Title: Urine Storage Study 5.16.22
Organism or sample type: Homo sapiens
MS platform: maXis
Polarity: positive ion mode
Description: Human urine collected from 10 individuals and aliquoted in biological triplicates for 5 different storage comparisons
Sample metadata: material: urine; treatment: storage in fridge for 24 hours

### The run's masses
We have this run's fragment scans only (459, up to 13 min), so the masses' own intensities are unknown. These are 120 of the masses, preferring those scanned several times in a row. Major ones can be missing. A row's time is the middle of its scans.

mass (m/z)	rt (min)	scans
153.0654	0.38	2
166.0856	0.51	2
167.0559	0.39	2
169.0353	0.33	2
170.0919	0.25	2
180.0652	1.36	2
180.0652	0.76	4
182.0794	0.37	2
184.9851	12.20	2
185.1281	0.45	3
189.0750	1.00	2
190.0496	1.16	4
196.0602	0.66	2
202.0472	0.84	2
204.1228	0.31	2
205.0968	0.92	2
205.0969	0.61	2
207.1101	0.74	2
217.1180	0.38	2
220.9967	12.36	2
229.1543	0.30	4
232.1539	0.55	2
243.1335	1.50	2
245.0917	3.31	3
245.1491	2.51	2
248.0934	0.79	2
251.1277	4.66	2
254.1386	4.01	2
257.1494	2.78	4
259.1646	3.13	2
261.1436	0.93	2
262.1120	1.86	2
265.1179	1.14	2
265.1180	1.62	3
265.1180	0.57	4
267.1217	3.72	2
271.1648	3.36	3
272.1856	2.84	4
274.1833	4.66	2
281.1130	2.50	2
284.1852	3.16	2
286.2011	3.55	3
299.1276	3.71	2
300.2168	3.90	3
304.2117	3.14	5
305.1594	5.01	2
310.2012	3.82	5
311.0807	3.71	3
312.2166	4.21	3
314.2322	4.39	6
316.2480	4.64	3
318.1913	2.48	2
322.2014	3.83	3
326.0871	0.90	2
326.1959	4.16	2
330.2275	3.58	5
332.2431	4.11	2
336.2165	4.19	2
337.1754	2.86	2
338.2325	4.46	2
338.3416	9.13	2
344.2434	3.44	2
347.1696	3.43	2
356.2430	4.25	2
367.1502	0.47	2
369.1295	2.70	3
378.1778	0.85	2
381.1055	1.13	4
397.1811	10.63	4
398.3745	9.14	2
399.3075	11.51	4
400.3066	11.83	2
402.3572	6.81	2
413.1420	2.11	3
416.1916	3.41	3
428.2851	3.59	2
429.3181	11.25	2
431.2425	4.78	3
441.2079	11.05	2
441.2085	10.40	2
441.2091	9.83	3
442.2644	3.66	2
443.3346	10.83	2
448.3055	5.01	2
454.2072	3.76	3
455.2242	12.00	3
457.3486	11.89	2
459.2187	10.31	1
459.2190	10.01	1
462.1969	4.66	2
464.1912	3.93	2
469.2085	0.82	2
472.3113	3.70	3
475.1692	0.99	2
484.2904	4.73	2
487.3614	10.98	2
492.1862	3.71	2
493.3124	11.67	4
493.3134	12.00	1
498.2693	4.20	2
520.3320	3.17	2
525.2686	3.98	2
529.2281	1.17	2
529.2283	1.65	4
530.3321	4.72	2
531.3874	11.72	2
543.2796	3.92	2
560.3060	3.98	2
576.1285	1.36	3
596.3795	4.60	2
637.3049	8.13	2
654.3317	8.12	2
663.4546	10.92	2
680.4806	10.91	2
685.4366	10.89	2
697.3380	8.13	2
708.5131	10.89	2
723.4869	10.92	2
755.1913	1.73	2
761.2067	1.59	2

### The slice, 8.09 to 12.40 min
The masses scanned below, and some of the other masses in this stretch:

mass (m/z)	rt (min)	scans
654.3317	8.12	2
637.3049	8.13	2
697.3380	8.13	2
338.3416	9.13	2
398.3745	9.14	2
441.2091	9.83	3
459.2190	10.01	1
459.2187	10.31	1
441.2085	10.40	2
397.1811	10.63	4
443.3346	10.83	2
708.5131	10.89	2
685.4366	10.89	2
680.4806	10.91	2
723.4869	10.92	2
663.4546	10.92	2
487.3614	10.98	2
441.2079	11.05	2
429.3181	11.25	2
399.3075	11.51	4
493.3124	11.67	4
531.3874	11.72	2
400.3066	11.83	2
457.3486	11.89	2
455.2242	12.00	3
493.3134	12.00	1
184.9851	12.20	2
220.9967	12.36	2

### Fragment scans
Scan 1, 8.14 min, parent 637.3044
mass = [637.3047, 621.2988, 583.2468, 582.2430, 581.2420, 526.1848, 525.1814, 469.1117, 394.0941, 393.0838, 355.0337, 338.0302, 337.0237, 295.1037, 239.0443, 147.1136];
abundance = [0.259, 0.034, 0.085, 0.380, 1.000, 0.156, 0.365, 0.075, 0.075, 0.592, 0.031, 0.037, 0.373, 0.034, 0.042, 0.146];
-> Tentative composition C33H51O8P2+.
Chance of each structure for C33H50O8P2 [M+H]+: 47% CC(C)(C)c1ccc(OP2(=O)OCC3(CO2)COP(=O)(Oc2ccc(C(C)(C)C)cc2C(C)(C)C)OC3)c(C(C)(C)C)c1; 53% not listed
Peak assignments: 239.0443 C4H17O7P2+; 393.0838 C15H23O8P2+; 581.2420 C29H43O8P2+; 637.3047 C33H51O8P2+ precursor

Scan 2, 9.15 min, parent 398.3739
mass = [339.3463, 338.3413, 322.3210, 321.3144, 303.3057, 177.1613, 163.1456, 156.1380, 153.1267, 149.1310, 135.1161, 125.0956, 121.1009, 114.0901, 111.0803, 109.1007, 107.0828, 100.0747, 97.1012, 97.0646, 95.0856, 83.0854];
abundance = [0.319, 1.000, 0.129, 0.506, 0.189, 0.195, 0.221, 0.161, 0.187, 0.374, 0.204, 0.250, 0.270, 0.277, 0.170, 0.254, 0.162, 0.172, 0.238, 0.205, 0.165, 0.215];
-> Small ions: 156.1380 C9H18NO+, 153.1267 C10H17O+, 149.1310 C11H17+, 135.1161 C10H15+, 125.0956 C8H13O+, 121.1009 C9H13+, 111.0803 C7H11O+, 109.1007 C8H13+, 97.1012 C7H13+, 97.0646 C6H9O+, 95.0856 C7H11+, 83.0854 C6H11+. Ranked ion formulas (unconfirmed): C23H48N3O2+ 0.31.

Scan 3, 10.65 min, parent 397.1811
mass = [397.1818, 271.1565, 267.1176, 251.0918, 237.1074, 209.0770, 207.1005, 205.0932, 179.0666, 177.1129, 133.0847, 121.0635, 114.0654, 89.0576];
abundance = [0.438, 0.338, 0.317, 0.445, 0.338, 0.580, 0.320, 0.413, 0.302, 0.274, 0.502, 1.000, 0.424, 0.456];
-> Tentative composition C18H30NaO8+. A better scan would help confirm this.
Peak assignments: 121.0635 C8H9O+; 133.0847 C6H13O3+; 179.0666 C8H12NaO3+; 207.1005 C12H15O3+; 209.0770 C9H14NaO4+; 237.1074 C11H18NaO4+; 267.1176 C12H20NaO5+; 397.1818 C18H30NaO8+ precursor

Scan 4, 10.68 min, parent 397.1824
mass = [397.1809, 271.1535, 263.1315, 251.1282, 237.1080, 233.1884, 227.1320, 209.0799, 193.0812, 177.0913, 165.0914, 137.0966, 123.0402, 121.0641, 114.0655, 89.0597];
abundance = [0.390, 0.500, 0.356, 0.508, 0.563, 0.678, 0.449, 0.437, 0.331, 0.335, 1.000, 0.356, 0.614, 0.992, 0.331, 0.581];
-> Likely formula C18H30O8 ([M+Na]+, ion C18H30NaO8+). A better scan would help confirm this.
Peak assignments: 89.0597 C4H9O2+; 121.0641 C8H9O+; 123.0402 C5H8NaO2+; 209.0799 C11H13O4+; 233.1884 C16H25O+; 237.1080 C11H18NaO4+; 271.1535 C14H23O5+; 397.1809 C18H30NaO8+ precursor

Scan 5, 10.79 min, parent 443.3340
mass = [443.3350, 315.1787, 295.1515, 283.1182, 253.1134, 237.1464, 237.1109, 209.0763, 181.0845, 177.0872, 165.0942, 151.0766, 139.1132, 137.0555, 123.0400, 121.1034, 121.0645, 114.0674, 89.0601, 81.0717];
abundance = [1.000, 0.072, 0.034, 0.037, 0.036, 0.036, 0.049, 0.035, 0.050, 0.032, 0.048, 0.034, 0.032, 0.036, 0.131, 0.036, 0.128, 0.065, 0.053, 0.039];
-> Small ions: 121.0645 C8H9O+, 89.0601 C4H9O2+.

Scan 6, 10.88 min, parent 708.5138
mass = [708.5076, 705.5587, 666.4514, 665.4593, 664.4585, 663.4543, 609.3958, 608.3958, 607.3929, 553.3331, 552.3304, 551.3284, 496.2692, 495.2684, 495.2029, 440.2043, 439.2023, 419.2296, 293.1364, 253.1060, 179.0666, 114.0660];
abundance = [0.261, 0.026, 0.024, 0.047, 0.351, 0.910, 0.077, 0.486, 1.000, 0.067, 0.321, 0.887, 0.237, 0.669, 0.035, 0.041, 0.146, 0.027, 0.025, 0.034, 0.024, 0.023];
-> Neutral losses: C2H7N to 663.4543. Ranked ion formulas (unconfirmed): C51H66NO+ 0.24.

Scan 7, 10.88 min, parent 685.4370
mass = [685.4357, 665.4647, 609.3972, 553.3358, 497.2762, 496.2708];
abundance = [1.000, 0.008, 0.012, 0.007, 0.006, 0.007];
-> Tentative composition C42H63NaO4P+. Another ion of the same compound would help confirm this.

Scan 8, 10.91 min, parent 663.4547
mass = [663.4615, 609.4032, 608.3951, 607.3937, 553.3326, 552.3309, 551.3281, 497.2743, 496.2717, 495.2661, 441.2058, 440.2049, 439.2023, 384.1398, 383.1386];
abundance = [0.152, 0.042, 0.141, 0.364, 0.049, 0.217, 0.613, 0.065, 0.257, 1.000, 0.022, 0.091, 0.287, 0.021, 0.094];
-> [M+H]+ of Tris(2,4-di-tert-butylphenyl)phosphate (C42H63O4P); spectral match. CC(C)(C)c1ccc(OP(=O)(Oc2ccc(C(C)(C)C)cc2C(C)(C)C)Oc2ccc(C(C)(C)C)cc2C(C)(C)C)c(C(C)(C)C)c1 A positional isomer or stereoisomer could give the same spectrum.
Peak assignments: 383.1386 C22H24O4P+; 439.2023 C26H32O4P+; 495.2661 C30H40O4P+; 551.3281 C34H48O4P+; 609.4032 C38H58O4P+

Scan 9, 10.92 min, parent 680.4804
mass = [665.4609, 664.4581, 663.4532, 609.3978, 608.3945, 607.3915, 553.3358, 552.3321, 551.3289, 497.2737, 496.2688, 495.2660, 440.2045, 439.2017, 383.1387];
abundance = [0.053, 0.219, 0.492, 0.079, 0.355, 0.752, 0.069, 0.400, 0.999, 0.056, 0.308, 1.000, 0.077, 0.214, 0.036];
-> Elutes with scan 8, and together they fit one molecule, C42H63O4P, as [M+H]+ there and [M+NH4]+ here. [M+NH4]+ of C42H63O4P, probably Tris(2,4-di-tert-butylphenyl)phosphate, CC(C)(C)c1ccc(OP(=O)(Oc2ccc(C(C)(C)C)cc2C(C)(C)C)Oc2ccc(C(C)(C)C)cc2C(C)(C)C)c(C(C)(C)C)c1.
Chance of each structure for C42H63O4P [M+NH4]+: 80% Tris(2,4-di-tert-butylphenyl)phosphate, CC(C)(C)c1ccc(OP(=O)(Oc2ccc(C(C)(C)C)cc2C(C)(C)C)Oc2ccc(C(C)(C)C)cc2C(C)(C)C)c(C(C)(C)C)c1; 20% not listed
Peak assignments: 439.2017 C26H32O4P+; 495.2660 C30H40O4P+; 551.3289 C34H48O4P+; 607.3915 C38H56O4P+; 663.4532 C42H64O4P+

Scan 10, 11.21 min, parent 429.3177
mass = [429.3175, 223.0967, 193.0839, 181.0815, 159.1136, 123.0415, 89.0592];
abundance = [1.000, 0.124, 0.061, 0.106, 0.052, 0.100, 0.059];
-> Tentative composition C24H45O6+. A better scan would help confirm this.

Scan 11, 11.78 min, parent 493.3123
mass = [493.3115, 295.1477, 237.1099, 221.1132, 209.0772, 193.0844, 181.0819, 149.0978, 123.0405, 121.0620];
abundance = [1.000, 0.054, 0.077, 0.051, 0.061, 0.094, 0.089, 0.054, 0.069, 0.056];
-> Tentative composition C26H46NaO7+.
Peak assignments: 121.0620 C6H10NaO+; 123.0405 C5H8NaO2+; 181.0819 C8H14NaO3+; 193.0844 C11H13O3+; 209.0772 C9H14NaO4+; 221.1132 C11H18NaO3+; 493.3115 C26H46NaO7+ precursor

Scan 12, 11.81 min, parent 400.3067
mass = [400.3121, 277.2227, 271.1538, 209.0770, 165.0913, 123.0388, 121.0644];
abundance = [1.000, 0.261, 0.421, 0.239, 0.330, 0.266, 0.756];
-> Composition C22H42NO5+; not identified further. A better scan would help confirm this.
Peak assignments: 121.0644 C8H9O+; 271.1538 C14H23O5+

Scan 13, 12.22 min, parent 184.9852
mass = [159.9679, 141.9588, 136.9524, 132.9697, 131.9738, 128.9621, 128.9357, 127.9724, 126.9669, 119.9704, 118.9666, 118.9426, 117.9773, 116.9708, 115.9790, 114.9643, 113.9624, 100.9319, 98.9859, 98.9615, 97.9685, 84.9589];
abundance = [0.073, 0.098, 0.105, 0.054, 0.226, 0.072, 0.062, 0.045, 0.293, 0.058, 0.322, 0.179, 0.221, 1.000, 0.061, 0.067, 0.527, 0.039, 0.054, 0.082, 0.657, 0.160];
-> Reads as inorganic or metal-containing ion. A better scan would help confirm this.

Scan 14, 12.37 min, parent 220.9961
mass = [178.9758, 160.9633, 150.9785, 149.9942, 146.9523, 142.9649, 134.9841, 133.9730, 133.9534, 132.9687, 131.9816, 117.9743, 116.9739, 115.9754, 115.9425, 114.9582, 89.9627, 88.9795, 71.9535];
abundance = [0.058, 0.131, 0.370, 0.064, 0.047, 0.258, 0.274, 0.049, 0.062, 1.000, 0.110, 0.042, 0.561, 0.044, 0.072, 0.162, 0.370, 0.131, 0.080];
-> Reads as inorganic or metal-containing ion.

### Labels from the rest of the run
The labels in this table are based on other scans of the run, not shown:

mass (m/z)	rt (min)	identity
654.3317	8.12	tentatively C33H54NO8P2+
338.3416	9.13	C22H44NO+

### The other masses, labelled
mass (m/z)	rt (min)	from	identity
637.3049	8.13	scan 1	tentatively C33H51O8P2+
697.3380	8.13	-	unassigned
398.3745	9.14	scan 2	unassigned
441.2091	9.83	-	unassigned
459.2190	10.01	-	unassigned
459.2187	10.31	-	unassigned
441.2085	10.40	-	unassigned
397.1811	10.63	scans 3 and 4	probably C18H30O8 [M+Na]+
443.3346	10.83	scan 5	unassigned
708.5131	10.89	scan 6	unassigned
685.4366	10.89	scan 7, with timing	probably [M+Na]+ of the molecule that gives 663.4546 (putatively Tris(2,4-di-tert-butylphenyl)phosphate), usually a lab contaminant
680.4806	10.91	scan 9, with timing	probably [M+NH4]+ of the molecule that gives 663.4546 (putatively Tris(2,4-di-tert-butylphenyl)phosphate), usually a lab contaminant
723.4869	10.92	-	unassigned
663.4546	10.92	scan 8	putatively Tris(2,4-di-tert-butylphenyl)phosphate, C42H63O4P [M+H]+, usually a lab contaminant
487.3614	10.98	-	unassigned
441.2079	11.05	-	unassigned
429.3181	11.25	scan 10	tentatively C24H45O6+
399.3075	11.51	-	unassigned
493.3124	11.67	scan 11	tentatively C26H46NaO7+
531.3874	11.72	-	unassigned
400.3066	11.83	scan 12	probably C22H42NO5+
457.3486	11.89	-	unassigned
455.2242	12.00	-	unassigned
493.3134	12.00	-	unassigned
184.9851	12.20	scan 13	probably an inorganic or metal-containing ion
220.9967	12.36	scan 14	probably an inorganic or metal-containing ion

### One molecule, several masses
- At 10.92 min, 3 masses probably come from one molecule, putatively Tris(2,4-di-tert-butylphenyl)phosphate (C42H63O4P), usually a lab contaminant: 663.4546 [M+H]+, 685.4366 [M+Na]+ and 680.4806 [M+NH4]+.